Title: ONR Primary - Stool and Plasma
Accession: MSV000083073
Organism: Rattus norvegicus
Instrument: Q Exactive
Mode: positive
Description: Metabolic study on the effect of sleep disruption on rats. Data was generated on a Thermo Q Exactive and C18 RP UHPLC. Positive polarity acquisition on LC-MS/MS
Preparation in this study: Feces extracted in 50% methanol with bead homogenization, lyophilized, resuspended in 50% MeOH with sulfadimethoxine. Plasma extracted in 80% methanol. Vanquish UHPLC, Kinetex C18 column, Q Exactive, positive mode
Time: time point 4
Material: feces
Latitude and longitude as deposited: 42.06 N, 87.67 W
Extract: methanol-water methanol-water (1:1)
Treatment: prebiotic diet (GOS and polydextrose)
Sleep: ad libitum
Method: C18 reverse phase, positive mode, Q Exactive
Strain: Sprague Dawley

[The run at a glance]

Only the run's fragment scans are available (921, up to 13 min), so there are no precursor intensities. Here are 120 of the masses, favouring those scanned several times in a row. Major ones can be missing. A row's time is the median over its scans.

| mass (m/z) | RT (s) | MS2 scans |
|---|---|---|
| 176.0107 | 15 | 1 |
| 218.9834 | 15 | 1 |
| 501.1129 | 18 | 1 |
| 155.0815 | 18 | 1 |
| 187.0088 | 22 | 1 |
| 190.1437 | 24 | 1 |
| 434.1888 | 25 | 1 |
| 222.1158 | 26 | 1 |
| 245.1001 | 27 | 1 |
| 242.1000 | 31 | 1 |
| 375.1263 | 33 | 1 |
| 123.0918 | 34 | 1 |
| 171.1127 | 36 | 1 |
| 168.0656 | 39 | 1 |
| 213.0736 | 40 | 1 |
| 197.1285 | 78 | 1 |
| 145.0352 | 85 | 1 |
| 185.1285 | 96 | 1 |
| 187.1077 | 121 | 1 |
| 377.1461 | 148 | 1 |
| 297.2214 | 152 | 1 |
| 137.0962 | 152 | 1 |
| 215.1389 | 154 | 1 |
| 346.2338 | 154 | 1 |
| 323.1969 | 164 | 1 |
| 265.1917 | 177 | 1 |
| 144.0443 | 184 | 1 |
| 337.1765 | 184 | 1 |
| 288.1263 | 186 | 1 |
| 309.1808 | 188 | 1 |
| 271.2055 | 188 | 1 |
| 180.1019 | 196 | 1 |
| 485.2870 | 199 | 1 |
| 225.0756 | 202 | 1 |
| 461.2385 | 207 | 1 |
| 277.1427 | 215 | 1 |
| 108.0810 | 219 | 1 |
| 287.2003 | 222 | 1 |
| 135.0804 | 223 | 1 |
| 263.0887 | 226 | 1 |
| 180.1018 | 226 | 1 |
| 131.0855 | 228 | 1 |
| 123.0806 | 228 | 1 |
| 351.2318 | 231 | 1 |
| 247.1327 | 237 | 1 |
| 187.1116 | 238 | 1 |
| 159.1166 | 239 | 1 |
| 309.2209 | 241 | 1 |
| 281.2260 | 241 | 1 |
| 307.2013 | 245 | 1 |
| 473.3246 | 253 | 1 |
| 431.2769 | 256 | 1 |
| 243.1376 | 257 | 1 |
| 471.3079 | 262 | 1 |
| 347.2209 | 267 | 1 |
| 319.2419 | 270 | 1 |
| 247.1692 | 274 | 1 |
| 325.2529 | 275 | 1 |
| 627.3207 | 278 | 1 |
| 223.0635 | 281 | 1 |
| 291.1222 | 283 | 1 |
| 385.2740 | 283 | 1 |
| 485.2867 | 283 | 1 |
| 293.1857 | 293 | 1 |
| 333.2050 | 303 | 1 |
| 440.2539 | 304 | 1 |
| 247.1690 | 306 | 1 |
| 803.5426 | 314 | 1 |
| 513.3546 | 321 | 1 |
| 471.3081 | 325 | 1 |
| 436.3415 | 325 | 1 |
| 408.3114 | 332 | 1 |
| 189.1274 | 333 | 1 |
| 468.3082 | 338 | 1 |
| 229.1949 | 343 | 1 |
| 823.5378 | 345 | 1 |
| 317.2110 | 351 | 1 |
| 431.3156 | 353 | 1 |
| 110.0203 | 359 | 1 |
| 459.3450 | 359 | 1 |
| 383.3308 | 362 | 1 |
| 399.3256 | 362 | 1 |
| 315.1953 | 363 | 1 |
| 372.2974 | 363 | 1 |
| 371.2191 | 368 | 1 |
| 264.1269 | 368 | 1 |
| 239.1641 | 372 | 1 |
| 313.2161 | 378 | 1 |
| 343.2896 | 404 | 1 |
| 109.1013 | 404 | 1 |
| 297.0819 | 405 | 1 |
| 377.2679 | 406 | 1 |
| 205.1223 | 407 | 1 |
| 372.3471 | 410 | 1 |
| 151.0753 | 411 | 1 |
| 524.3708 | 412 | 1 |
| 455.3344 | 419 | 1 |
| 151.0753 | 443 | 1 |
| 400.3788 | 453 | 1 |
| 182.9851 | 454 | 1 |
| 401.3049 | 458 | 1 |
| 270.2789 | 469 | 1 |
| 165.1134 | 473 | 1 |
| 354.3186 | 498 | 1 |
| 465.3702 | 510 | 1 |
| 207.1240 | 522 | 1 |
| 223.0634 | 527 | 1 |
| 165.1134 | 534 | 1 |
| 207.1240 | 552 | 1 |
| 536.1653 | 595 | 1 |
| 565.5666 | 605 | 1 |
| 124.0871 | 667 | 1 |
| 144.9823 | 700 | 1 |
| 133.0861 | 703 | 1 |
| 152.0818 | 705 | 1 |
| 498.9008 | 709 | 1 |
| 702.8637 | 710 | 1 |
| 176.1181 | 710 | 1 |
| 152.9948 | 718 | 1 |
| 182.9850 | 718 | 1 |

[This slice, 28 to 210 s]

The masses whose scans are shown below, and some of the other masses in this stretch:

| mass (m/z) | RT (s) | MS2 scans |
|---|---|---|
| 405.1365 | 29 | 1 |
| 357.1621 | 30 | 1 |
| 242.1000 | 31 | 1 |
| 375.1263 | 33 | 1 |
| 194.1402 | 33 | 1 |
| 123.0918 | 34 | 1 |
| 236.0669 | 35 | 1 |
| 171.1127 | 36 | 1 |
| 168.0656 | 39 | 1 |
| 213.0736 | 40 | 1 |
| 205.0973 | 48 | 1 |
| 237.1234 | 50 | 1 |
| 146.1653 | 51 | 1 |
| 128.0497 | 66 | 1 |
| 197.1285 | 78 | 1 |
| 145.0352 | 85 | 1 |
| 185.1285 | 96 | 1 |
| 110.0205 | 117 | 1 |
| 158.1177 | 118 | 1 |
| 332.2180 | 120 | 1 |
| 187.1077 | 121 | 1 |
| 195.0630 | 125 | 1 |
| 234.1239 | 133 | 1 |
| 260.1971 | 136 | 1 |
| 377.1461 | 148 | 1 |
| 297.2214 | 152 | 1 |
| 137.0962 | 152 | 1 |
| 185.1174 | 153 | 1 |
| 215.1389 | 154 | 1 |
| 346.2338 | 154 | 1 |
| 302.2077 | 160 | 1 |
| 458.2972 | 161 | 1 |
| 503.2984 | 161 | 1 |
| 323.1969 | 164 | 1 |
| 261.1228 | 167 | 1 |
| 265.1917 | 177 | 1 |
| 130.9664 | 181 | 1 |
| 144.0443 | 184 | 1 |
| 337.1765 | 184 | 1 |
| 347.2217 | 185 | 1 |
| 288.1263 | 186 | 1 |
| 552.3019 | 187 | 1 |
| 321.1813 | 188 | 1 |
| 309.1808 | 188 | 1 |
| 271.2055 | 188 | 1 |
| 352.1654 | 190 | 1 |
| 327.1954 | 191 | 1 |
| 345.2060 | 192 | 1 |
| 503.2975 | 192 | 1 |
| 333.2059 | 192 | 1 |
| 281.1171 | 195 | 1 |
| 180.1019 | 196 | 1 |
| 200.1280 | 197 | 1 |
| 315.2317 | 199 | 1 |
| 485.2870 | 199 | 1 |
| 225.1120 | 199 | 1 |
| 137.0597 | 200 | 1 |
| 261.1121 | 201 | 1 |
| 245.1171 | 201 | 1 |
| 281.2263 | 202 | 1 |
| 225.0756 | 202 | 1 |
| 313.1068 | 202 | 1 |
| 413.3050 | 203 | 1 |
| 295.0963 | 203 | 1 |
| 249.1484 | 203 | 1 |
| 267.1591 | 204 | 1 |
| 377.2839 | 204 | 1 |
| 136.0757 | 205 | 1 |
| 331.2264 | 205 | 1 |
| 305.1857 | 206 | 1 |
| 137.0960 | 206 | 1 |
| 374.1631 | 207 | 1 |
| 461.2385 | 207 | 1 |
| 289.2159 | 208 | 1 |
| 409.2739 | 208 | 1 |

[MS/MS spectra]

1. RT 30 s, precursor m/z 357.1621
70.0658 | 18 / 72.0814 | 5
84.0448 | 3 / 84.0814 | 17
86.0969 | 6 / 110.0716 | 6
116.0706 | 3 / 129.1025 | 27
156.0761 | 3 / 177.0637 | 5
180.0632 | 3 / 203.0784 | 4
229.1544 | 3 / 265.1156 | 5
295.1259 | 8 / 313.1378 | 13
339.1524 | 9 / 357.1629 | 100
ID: Losses from the precursor: H2O to 339.1524. By mass alone: 129.1025 C6H13N2O+, 116.0706 C5H10NO2+, 110.0716 C5H8N3+, 86.0969 C5H12N+, 84.0814 C5H10N+, 84.0448 C4H6NO+, 72.0814 C4H10N+. Commonly read as 110.0716 (histidine immonium), 86.0969 (leucine or isoleucine immonium), 84.0814 (lysine or pipecolate immonium), though other structures fit.

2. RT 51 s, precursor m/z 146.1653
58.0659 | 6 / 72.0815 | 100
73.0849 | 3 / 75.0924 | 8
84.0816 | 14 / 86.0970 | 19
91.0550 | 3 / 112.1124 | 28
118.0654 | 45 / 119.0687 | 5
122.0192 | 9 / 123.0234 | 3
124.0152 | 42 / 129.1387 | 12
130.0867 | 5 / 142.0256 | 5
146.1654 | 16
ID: [M+H]+ of C7H19N3; best candidate, uncertain: spermidine, NCCCCNCCCN. (p = 0.64). Class: Organonitrogen compounds.
Assigned peaks: 58.0659 = C3H8N+ loss of C4H12N2; 72.0815 = C4H10N+ loss of C3H10N2; 75.0924 = C3H11N2+ loss of C4H9N; 86.0970 = C5H12N+ loss of C2H8N2; 129.1387 = C7H17N2+ loss of NH3; 146.1654 = C7H20N3+ precursor
Structure candidates for C7H19N3 [M+H]+, most likely first: spermidine, NCCCCNCCCN 0.64; not listed 0.36

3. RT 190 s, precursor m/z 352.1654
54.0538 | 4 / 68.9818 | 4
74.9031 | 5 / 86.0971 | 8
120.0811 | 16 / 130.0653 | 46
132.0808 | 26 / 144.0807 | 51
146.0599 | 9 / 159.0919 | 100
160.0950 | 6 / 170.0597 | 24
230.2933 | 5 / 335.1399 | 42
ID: [M+H]+ of Trp-Phe (C20H21N3O3); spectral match. NC(Cc1c[nH]c2ccccc12)C(=O)NC(Cc1ccccc1)C(=O)O. Class: Organic acids and derivatives / Carboxylic acids and derivatives.
Assigned peaks: 120.0811 = C8H10N+ phenylalanine immonium; 130.0653 = C9H8N+ indolylmethyl (quinolinium); 132.0808 = C9H10N+; 144.0807 = C10H10N+; 146.0599 = C9H8NO+; 159.0919 = C10H11N2+ tryptophan immonium; 170.0597 = C11H8NO+; 335.1399 = C20H19N2O3+ loss of NH3

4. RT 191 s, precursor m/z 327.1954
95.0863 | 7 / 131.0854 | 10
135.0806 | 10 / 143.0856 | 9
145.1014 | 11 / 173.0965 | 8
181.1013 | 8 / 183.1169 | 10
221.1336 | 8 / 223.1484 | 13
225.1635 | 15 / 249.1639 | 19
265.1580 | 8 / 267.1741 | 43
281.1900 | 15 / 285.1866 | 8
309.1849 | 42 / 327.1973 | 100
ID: The ion is C21H27O3+. (p = 1.00).
Assigned peaks: 95.0863 = C7H11+; 131.0854 = C10H11+; 135.0806 = C9H11O+; 143.0856 = C11H11+; 145.1014 = C11H13+; 173.0965 = C12H13O+; 181.1013 = C14H13+; 183.1169 = C14H15+; 221.1336 = C17H17+; 223.1484 = C17H19+; 225.1635 = C17H21+; 249.1639 = C19H21+ loss of C2H6O3; 267.1741 = C19H23O+ loss of C2H4O2; 281.1900 = C20H25O+ loss of CH2O2; 309.1849 = C21H25O2+ loss of H2O; 327.1973 = C21H27O3+ precursor

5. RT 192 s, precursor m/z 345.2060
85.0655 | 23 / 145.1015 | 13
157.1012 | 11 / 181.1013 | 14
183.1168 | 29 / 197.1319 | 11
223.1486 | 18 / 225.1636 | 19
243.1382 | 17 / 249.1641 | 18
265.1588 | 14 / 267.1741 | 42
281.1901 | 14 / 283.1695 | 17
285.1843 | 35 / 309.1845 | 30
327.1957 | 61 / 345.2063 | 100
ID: The ion is C21H29O4+. (p = 1.00).
Assigned peaks: 85.0655 = C5H9O+; 145.1015 = C11H13+; 157.1012 = C12H13+; 181.1013 = C14H13+; 183.1168 = C14H15+; 197.1319 = C15H17+; 223.1486 = C17H19+; 225.1636 = C17H21+; 243.1382 = C16H19O2+; 249.1641 = C19H21+; 265.1588 = C19H21O+; 267.1741 = C19H23O+ loss of C2H6O3; 281.1901 = C20H25O+ loss of CH2O2 + H2O; 283.1695 = C19H23O2+ loss of C2H6O2; 309.1845 = C21H25O2+ loss of 2 H2O; 327.1957 = C21H27O3+ loss of H2O; 345.2063 = C21H29O4+ precursor
Structure candidates for C21H28O4 [M+H]+, most likely first: CC(=O)C1CCC2C3CCC45OC4C(=O)CCC5(C)C3C(=O)CC12C 0.14; CC(=O)C1CCC2C3C(=O)CC4CC(=O)CCC4(C)C3C(=O)CC12C 0.04; not listed 0.82

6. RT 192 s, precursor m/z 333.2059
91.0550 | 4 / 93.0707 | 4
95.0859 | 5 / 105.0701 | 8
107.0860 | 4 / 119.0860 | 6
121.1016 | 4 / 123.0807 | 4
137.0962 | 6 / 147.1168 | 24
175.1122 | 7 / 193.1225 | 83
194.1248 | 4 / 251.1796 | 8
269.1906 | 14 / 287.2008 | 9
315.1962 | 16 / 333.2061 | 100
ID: The ion is C20H29O4+. (p = 1.00).
Assigned peaks: 91.0550 = C7H7+; 93.0707 = C7H9+; 95.0859 = C7H11+; 105.0701 = C8H9+; 107.0860 = C8H11+; 119.0860 = C9H11+; 121.1016 = C9H13+; 123.0807 = C8H11O+; 137.0962 = C9H13O+; 147.1168 = C11H15+; 175.1122 = C12H15O+; 193.1225 = C12H17O2+; 251.1796 = C19H23+; 269.1906 = C19H25O+ loss of CH2O2 + H2O; 287.2008 = C19H27O2+ loss of CH2O2; 315.1962 = C20H27O3+ loss of H2O; 333.2061 = C20H29O4+ precursor

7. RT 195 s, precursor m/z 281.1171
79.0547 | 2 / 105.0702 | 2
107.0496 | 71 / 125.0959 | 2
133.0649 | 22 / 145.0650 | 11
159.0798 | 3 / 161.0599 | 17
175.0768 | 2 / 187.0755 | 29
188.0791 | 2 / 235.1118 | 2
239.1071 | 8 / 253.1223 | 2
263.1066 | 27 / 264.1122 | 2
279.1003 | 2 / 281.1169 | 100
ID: The ion is C18H17O3+. (p = 1.00).
Assigned peaks: 107.0496 = C7H7O+; 133.0649 = C9H9O+; 145.0650 = C10H9O+; 159.0798 = C11H11O+; 161.0599 = C10H9O2+; 187.0755 = C12H11O2+ loss of C6H6O; 239.1071 = C16H15O2+ loss of C2H2O; 263.1066 = C18H15O2+ loss of H2O; 281.1169 = C18H17O3+ precursor

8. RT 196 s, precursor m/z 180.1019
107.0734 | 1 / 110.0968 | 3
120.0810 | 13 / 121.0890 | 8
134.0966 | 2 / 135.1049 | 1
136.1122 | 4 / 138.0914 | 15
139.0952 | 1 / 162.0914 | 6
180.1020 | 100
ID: The ion is C10H14NO2+. (p = 0.99).
Assigned peaks: 110.0968 = C7H12N+ loss of C3H2O2; 120.0810 = C8H10N+ loss of C2H4O2; 121.0890 = C8H11N+•; 134.0966 = C9H12N+ loss of CH2O2; 136.1122 = C9H14N+ loss of CO2; 138.0914 = C8H12NO+ loss of C2H2O; 162.0914 = C10H12NO+ loss of H2O; 180.1020 = C10H14NO2+ precursor

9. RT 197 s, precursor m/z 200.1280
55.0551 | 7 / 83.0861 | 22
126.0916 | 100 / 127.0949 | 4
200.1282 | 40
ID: C10H18NO3+; most likely C10H17NO3 as [M+H]+. No structure assigned. (p = 0.96).
Assigned peaks: 55.0551 = C4H7+; 83.0861 = C6H11+; 126.0916 = C7H12NO+ loss of C3H6O2; 200.1282 = C10H18NO3+ precursor

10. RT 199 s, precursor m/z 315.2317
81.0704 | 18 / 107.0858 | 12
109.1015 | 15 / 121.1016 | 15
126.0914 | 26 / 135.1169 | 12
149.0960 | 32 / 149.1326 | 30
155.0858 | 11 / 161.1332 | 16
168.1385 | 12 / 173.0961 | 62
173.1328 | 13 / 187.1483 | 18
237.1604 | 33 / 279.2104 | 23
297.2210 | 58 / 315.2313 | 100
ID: The ion is C21H31O2+. (p = 1.00).
Assigned peaks: 81.0704 = C6H9+; 107.0858 = C8H11+; 109.1015 = C8H13+; 121.1016 = C9H13+; 135.1169 = C10H15+; 149.0960 = C10H13O+; 149.1326 = C11H17+; 155.0858 = C12H11+; 161.1332 = C12H17+; 173.0961 = C12H13O+; 173.1328 = C13H17+; 187.1483 = C14H19+; 279.2104 = C21H27+ loss of 2 H2O; 297.2210 = C21H29O+ loss of H2O; 315.2313 = C21H31O2+ precursor

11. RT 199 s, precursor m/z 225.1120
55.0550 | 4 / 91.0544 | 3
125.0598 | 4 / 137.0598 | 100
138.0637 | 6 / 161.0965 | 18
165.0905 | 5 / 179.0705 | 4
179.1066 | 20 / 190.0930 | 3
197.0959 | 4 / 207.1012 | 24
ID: C12H17O4+; most likely C12H16O4 as [M+H]+. No structure assigned. (p = 0.97).
Assigned peaks: 55.0550 = C4H7+; 125.0598 = C7H9O2+; 137.0598 = C8H9O2+ loss of C4H8O2; 161.0965 = C11H13O+ loss of CH2O2 + H2O; 165.0905 = C10H13O2+ loss of C2H4O2; 179.0705 = C10H11O3+ loss of C2H6O; 179.1066 = C11H15O2+ loss of CH2O2; 207.1012 = C12H15O3+ loss of H2O

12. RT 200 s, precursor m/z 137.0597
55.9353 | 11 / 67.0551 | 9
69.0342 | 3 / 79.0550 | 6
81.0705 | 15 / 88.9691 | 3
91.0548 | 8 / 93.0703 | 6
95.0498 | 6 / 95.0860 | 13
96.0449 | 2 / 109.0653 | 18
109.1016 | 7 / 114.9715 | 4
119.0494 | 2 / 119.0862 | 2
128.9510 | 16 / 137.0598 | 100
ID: The ion is C8H9O2+. (p = 1.00).
Assigned peaks: 67.0551 = C5H7+ loss of C3H2O2; 69.0342 = C4H5O+ loss of C4H4O; 79.0550 = C6H7+ loss of C2H2O2; 81.0705 = C6H9+ loss of C2O2; 91.0548 = C7H7+ loss of CH2O2; 93.0703 = C7H9+ loss of CO2; 95.0498 = C6H7O+ loss of C2H2O; 109.0653 = C7H9O+ loss of CO; 119.0494 = C8H7O+ loss of H2O; 137.0598 = C8H9O2+ precursor

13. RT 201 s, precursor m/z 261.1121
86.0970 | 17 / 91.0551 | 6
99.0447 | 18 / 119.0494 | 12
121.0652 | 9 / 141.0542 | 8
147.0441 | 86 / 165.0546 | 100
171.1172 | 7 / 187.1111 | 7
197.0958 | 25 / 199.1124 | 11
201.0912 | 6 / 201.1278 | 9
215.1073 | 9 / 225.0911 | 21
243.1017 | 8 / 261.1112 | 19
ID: Precursor ion composition C15H17O4+; no structure assigned.
Assigned peaks: 91.0551 = C7H7+; 99.0447 = C5H7O2+; 119.0494 = C8H7O+; 121.0652 = C8H9O+; 141.0542 = C7H9O3+; 147.0441 = C9H7O2+; 165.0546 = C9H9O3+ loss of C6H8O; 171.1172 = C13H15+ loss of C2H2O4; 197.0958 = C14H13O+ loss of CH2O2 + H2O; 199.1124 = C14H15O+ loss of CH2O3; 201.0912 = C13H13O2+ loss of C2H4O2; 215.1073 = C14H15O2+ loss of CH2O2; 225.0911 = C15H13O2+ loss of 2 H2O; 243.1017 = C15H15O3+ loss of H2O; 261.1112 = C15H17O4+ precursor

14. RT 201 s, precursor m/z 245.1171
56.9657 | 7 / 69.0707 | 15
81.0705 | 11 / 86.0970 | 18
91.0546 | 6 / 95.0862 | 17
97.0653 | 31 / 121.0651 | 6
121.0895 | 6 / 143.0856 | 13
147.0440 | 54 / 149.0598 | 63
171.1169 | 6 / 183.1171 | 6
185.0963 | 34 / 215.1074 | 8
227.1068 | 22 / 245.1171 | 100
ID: Level 4: C15H17O3+.
Assigned peaks: 69.0707 = C5H9+; 81.0705 = C6H9+; 91.0546 = C7H7+; 95.0862 = C7H11+; 97.0653 = C6H9O+; 121.0651 = C8H9O+; 143.0856 = C11H11+; 147.0440 = C9H7O2+ loss of C6H10O; 149.0598 = C9H9O2+ loss of C6H8O; 171.1169 = C13H15+ loss of C2H2O3; 183.1171 = C14H15+ loss of CH2O3; 185.0963 = C13H13O+ loss of C2H4O2; 215.1074 = C14H15O2+ loss of CH2O; 227.1068 = C15H15O2+ loss of H2O; 245.1171 = C15H17O3+ precursor

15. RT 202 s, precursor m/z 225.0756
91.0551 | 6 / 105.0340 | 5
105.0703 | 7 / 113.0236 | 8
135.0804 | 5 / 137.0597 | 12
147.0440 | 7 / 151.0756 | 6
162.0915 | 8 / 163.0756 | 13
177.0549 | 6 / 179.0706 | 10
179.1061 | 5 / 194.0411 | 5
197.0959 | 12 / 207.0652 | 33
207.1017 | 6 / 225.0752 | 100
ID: C11H13O5+; most likely C11H12O5 as [M+H]+. No structure assigned. (p = 0.92).
Assigned peaks: 91.0551 = C7H7+; 105.0340 = C7H5O+; 105.0703 = C8H9+; 113.0236 = C5H5O3+; 135.0804 = C9H11O+ loss of C2H2O4; 137.0597 = C8H9O2+ loss of C3H4O3; 147.0440 = C9H7O2+ loss of C2H6O3; 151.0756 = C9H11O2+ loss of C2H2O3; 163.0756 = C10H11O2+ loss of CH2O3; 177.0549 = C10H9O3+ loss of CH4O2; 179.0706 = C10H11O3+ loss of CH2O2; 207.0652 = C11H11O4+ loss of H2O; 225.0752 = C11H13O5+ precursor
Structure candidates for C11H12O5 [M+H]+, most likely first: Multiforisin A, CC=Cc1oc(=O)c(CO)c(OC)c1C=O 0.27; Erinaceolactone F, COc1cc2c(c(O)c1CCO)COC2=O 0.13; not listed 0.60

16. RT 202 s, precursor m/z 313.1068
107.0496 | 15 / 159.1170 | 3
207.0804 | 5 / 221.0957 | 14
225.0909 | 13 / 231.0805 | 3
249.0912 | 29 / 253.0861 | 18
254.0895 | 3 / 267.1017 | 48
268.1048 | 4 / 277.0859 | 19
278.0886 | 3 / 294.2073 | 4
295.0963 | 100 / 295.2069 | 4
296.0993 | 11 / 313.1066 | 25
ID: C18H17O5+; most likely C18H16O5 as [M+H]+. No structure assigned. (p = 0.88).
Assigned peaks: 107.0496 = C7H7O+; 207.0804 = C15H11O+; 221.0957 = C16H13O+ loss of C2H4O4; 225.0909 = C15H13O2+ loss of C3H4O3; 249.0912 = C17H13O2+ loss of CH2O2 + H2O; 253.0861 = C16H13O3+ loss of C2H4O2; 267.1017 = C17H15O3+ loss of CH2O2; 277.0859 = C18H13O3+ loss of 2 H2O; 295.0963 = C18H15O4+ loss of H2O; 313.1066 = C18H17O5+ precursor

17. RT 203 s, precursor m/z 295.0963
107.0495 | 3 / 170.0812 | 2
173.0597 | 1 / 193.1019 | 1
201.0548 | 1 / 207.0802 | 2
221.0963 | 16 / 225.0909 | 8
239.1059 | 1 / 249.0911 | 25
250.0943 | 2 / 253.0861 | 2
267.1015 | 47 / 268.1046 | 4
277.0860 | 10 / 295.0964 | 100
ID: Comes out with scan 16, and the two masses fit one molecule, C18H16O5, as [M+H]+ there and [M+H-H2O]+ here. The ion is then C18H15O4+.
Assigned peaks: 107.0495 = C7H7O+; 221.0963 = C16H13O+ loss of C2H2O3; 225.0909 = C15H13O2+ loss of C3H2O2; 249.0911 = C17H13O2+ loss of CH2O2; 267.1015 = C17H15O3+ loss of CO; 277.0860 = C18H13O3+ loss of H2O; 295.0964 = C18H15O4+ precursor

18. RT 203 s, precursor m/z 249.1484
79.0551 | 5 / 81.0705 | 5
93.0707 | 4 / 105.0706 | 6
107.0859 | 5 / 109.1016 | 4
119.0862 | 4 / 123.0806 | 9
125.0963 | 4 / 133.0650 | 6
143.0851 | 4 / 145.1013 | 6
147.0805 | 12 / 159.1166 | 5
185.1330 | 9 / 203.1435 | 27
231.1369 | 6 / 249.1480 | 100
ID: The ion is C15H21O3+. (p = 1.00). Class: Prenol lipids.
Assigned peaks: 79.0551 = C6H7+; 81.0705 = C6H9+; 93.0707 = C7H9+; 105.0706 = C8H9+; 107.0859 = C8H11+; 109.1016 = C8H13+; 119.0862 = C9H11+; 123.0806 = C8H11O+; 125.0963 = C8H13O+; 133.0650 = C9H9O+; 143.0851 = C11H11+; 145.1013 = C11H13+; 147.0805 = C10H11O+; 159.1166 = C12H15+ loss of C3H6O3; 185.1330 = C14H17+ loss of CH2O2 + H2O; 203.1435 = C14H19O+ loss of CH2O2; 249.1480 = C15H21O3+ precursor

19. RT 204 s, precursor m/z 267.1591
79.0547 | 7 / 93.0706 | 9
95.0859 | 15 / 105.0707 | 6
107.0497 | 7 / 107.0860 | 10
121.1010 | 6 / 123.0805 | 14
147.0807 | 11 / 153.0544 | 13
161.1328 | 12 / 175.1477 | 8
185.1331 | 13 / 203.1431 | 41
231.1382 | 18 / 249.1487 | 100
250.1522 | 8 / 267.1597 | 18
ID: The ion is C15H23O4+. (p = 1.00).
Assigned peaks: 79.0547 = C6H7+; 93.0706 = C7H9+; 95.0859 = C7H11+; 105.0707 = C8H9+; 107.0497 = C7H7O+; 107.0860 = C8H11+; 121.1010 = C9H13+; 123.0805 = C8H11O+; 147.0807 = C10H11O+; 153.0544 = C8H9O3+; 161.1328 = C12H17+; 175.1477 = C13H19+ loss of C2H4O4; 185.1331 = C14H17+; 203.1431 = C14H19O+ loss of CH2O2 + H2O; 231.1382 = C15H19O2+ loss of 2 H2O; 249.1487 = C15H21O3+ loss of H2O; 267.1597 = C15H23O4+ precursor

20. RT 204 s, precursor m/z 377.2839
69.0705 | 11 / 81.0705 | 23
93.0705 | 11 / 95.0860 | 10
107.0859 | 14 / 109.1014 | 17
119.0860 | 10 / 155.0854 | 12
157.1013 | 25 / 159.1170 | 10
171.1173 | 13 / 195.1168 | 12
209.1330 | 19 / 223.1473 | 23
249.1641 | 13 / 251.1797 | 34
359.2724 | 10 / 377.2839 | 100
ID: Level 4: C27H37O+.
Assigned peaks: 69.0705 = C5H9+; 81.0705 = C6H9+; 93.0705 = C7H9+; 95.0860 = C7H11+; 107.0859 = C8H11+; 109.1014 = C8H13+; 119.0860 = C9H11+; 155.0854 = C12H11+; 157.1013 = C12H13+; 159.1170 = C12H15+; 171.1173 = C13H15+; 195.1168 = C15H15+; 209.1330 = C16H17+; 249.1641 = C19H21+; 251.1797 = C19H23+; 377.2839 = C27H37O+ precursor

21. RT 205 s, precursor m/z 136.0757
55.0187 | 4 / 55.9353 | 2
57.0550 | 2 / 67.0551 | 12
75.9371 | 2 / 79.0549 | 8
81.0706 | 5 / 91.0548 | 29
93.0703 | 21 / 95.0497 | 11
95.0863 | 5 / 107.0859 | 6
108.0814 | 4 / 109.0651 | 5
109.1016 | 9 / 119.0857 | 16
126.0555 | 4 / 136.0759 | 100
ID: The ion is C8H10NO+. (p = 1.00).
Assigned peaks: 55.0187 = C3H3O+ loss of C5H7N; 67.0551 = C5H7+ loss of C3H3NO; 79.0549 = C6H7+ loss of C2H3NO; 81.0706 = C6H9+ loss of C2HNO; 91.0548 = C7H7+ loss of CH3NO; 93.0703 = C7H9+ loss of HNCO; 95.0497 = C6H7O+ loss of C2H3N; 108.0814 = C7H10N+ loss of CO; 109.0651 = C7H9O+ loss of HCN; 136.0759 = C8H10NO+ precursor

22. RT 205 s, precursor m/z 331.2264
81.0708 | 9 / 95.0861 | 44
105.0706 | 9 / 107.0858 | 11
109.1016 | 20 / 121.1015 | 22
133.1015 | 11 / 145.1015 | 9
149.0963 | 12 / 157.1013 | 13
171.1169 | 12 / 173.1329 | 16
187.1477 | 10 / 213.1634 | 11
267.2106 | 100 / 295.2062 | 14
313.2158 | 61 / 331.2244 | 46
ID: C21H31O3+; most likely C21H30O3 as [M+H]+. No structure assigned. (p = 0.80).
Assigned peaks: 81.0708 = C6H9+; 95.0861 = C7H11+; 105.0706 = C8H9+; 107.0858 = C8H11+; 109.1016 = C8H13+; 121.1015 = C9H13+; 133.1015 = C10H13+; 145.1015 = C11H13+; 149.0963 = C10H13O+; 157.1013 = C12H13+; 171.1169 = C13H15+; 173.1329 = C13H17+; 187.1477 = C14H19+; 213.1634 = C16H21+; 267.2106 = C20H27+ loss of CH2O2 + H2O; 295.2062 = C21H27O+ loss of 2 H2O; 313.2158 = C21H29O2+ loss of H2O; 331.2244 = C21H31O3+ precursor

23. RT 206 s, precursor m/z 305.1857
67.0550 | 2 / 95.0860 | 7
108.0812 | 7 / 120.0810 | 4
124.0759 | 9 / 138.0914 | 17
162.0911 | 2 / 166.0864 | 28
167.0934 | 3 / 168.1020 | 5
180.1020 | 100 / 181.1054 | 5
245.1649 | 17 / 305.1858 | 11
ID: The ion is C17H25N2O3+. (p = 0.98).
Assigned peaks: 95.0860 = C7H11+; 108.0812 = C7H10N+; 124.0759 = C7H10NO+; 138.0914 = C8H12NO+; 166.0864 = C9H12NO2+; 168.1020 = C9H14NO2+; 180.1020 = C10H14NO2+; 245.1649 = C15H21N2O+ loss of C2H4O2; 305.1858 = C17H25N2O3+ precursor

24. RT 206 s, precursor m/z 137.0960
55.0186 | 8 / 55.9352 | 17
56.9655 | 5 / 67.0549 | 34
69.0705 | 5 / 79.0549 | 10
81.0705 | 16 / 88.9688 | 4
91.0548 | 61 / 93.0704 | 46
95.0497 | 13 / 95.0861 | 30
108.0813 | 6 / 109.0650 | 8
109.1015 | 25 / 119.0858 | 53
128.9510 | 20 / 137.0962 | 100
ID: The ion is C9H13O+. (p = 1.00).
Assigned peaks: 55.0186 = C3H3O+ loss of C6H10; 67.0549 = C5H7+ loss of C4H6O; 69.0705 = C5H9+ loss of C4H4O; 79.0549 = C6H7+ loss of C3H6O; 81.0705 = C6H9+ loss of C3H4O; 91.0548 = C7H7+ loss of C2H6O; 93.0704 = C7H9+ loss of C2H4O; 95.0497 = C6H7O+ loss of C3H6; 95.0861 = C7H11+ loss of C2H2O; 109.0650 = C7H9O+ loss of C2H4; 109.1015 = C8H13+ loss of CO; 119.0858 = C9H11+ loss of H2O; 137.0962 = C9H13O+ precursor

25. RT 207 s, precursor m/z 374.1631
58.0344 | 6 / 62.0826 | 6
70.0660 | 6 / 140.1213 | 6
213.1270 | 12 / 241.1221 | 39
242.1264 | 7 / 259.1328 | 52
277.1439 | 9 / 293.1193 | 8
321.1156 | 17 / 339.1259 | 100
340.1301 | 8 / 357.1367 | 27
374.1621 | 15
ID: C17H28NO6S+; most likely C17H24O6S as [M+NH4]+. No structure assigned. (p = 0.96).
Assigned peaks: 213.1270 = C15H17O+; 241.1221 = C16H17O2+; 259.1328 = C16H19O3+; 277.1439 = C16H21O4+; 321.1156 = C17H21O4S+ loss of 2 H2O + NH3; 339.1259 = C17H23O5S+ loss of H2O + NH3; 357.1367 = C17H25O6S+ loss of NH3; 374.1621 = C17H28NO6S+ precursor

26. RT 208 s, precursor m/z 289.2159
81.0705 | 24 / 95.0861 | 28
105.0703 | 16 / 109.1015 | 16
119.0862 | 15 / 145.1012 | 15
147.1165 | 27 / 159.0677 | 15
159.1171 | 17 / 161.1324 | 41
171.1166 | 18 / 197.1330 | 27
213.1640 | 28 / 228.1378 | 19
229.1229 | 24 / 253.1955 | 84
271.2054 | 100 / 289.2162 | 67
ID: The ion is C19H29O2+. (p = 1.00).
Assigned peaks: 81.0705 = C6H9+; 95.0861 = C7H11+; 105.0703 = C8H9+; 109.1015 = C8H13+; 119.0862 = C9H11+; 145.1012 = C11H13+; 147.1165 = C11H15+; 159.1171 = C12H15+; 161.1324 = C12H17+; 171.1166 = C13H15+; 213.1640 = C16H21+ loss of C3H8O2; 253.1955 = C19H25+ loss of 2 H2O; 271.2054 = C19H27O+ loss of H2O; 289.2162 = C19H29O2+ precursor
Structure candidates, most likely first: CC12CC(O)C3C(CCC4CC(O)CCC43C)C1CCC2=O as [M+H-H2O]+ 0.17; Dehydroepiandrosterone, CC12CCC3C(CC=C4CC(O)CCC43C)C1CCC2=O as [M+H]+ 0.13; CC12CC(=O)C3C(CCC4CCCCC43C)C1CCC2=O as [M+H]+ 0.08; CC12CCCC1C1CCC3CC(=O)CCC3(C)C1C(=O)C2 as [M+H]+ (in silico) 0.03; not listed 0.59

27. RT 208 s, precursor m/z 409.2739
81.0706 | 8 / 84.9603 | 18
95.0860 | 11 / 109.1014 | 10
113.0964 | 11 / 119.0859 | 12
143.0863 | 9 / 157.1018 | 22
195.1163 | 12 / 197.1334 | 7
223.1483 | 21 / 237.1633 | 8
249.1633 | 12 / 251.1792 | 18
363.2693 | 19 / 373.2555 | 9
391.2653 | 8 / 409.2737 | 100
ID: Level 4: C27H37O3+.
Assigned peaks: 81.0706 = C6H9+; 95.0860 = C7H11+; 109.1014 = C8H13+; 113.0964 = C7H13O+; 119.0859 = C9H11+; 143.0863 = C11H11+; 157.1018 = C12H13+; 195.1163 = C15H15+; 197.1334 = C15H17+; 223.1483 = C17H19+; 237.1633 = C18H21+; 249.1633 = C19H21+; 251.1792 = C19H23+; 363.2693 = C26H35O+ loss of CH2O2; 409.2737 = C27H37O3+ precursor

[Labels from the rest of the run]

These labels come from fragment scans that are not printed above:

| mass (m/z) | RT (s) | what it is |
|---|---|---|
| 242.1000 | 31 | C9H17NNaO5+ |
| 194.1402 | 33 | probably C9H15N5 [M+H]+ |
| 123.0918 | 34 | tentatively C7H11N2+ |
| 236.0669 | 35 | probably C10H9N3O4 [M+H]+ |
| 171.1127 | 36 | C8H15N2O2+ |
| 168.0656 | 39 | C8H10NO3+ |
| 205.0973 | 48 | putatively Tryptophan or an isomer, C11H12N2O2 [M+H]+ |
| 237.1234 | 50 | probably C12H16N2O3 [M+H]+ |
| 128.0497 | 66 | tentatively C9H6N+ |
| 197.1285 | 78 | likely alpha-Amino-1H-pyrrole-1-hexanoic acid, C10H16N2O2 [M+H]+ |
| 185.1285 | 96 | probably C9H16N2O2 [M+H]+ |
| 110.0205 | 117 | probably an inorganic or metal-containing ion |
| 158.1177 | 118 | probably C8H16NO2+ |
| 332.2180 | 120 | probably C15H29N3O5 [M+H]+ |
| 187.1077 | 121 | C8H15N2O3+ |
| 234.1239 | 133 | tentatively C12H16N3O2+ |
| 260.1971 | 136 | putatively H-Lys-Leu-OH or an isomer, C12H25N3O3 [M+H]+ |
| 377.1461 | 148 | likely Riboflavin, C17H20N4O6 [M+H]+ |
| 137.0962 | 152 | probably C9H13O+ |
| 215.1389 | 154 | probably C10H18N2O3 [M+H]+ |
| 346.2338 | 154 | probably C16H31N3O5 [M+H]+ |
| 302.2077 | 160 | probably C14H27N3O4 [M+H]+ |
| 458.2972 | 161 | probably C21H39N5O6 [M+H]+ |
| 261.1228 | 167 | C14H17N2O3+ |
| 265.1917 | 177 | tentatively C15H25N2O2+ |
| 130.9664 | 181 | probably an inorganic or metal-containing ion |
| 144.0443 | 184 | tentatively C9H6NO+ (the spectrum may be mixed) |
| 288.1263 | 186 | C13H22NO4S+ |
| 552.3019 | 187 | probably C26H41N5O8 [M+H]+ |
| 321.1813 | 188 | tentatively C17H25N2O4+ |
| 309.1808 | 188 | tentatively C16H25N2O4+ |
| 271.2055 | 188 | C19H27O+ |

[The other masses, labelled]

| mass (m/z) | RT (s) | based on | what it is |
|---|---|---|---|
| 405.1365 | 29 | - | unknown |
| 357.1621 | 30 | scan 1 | unknown |
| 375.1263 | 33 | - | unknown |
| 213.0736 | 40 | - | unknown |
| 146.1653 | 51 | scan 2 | tentatively spermidine, C7H19N3 [M+H]+ |
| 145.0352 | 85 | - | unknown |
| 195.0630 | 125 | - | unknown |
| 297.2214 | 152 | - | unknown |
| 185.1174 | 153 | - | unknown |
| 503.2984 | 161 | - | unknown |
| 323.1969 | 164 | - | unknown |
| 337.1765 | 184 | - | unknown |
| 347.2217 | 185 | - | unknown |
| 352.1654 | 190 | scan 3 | putatively Trp-Phe, C20H21N3O3 [M+H]+ |
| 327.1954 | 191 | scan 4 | C21H27O3+ |
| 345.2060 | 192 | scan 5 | C21H29O4+ |
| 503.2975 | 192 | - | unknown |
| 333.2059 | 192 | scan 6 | C20H29O4+ |
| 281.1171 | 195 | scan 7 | C18H17O3+ |
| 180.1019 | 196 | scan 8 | C10H14NO2+ |
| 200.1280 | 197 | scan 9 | probably C10H17NO3 [M+H]+ |
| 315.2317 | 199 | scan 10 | C21H31O2+ |
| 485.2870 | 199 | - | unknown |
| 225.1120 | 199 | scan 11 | probably C12H16O4 [M+H]+ |
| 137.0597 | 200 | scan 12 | C8H9O2+ |
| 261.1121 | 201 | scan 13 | C15H17O4+ |
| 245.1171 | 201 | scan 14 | C15H17O3+ |
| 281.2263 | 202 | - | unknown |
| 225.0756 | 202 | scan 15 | probably C11H12O5 [M+H]+ |
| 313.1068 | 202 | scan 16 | probably C18H16O5 [M+H]+ |
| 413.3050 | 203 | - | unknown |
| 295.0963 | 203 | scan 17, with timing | probably [M+H-H2O]+ of the molecule that gives 313.1068 (C18H16O5) |
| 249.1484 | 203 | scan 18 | C15H21O3+ |
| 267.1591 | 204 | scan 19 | C15H23O4+ |
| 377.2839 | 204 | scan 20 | C27H37O+ |
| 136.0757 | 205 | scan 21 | C8H10NO+ |
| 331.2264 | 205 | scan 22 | probably C21H30O3 [M+H]+ |
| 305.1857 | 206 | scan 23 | C17H25N2O3+ |
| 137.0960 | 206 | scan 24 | C9H13O+ |
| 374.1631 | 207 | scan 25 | probably C17H24O6S [M+NH4]+ |
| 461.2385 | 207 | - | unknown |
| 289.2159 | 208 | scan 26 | C19H29O2+ |
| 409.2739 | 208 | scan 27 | C27H37O3+ |

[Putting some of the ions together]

- At 202 s, 2 masses probably come from one molecule, C18H16O5: 313.1068 [M+H]+ and 295.0963 [M+H-H2O]+.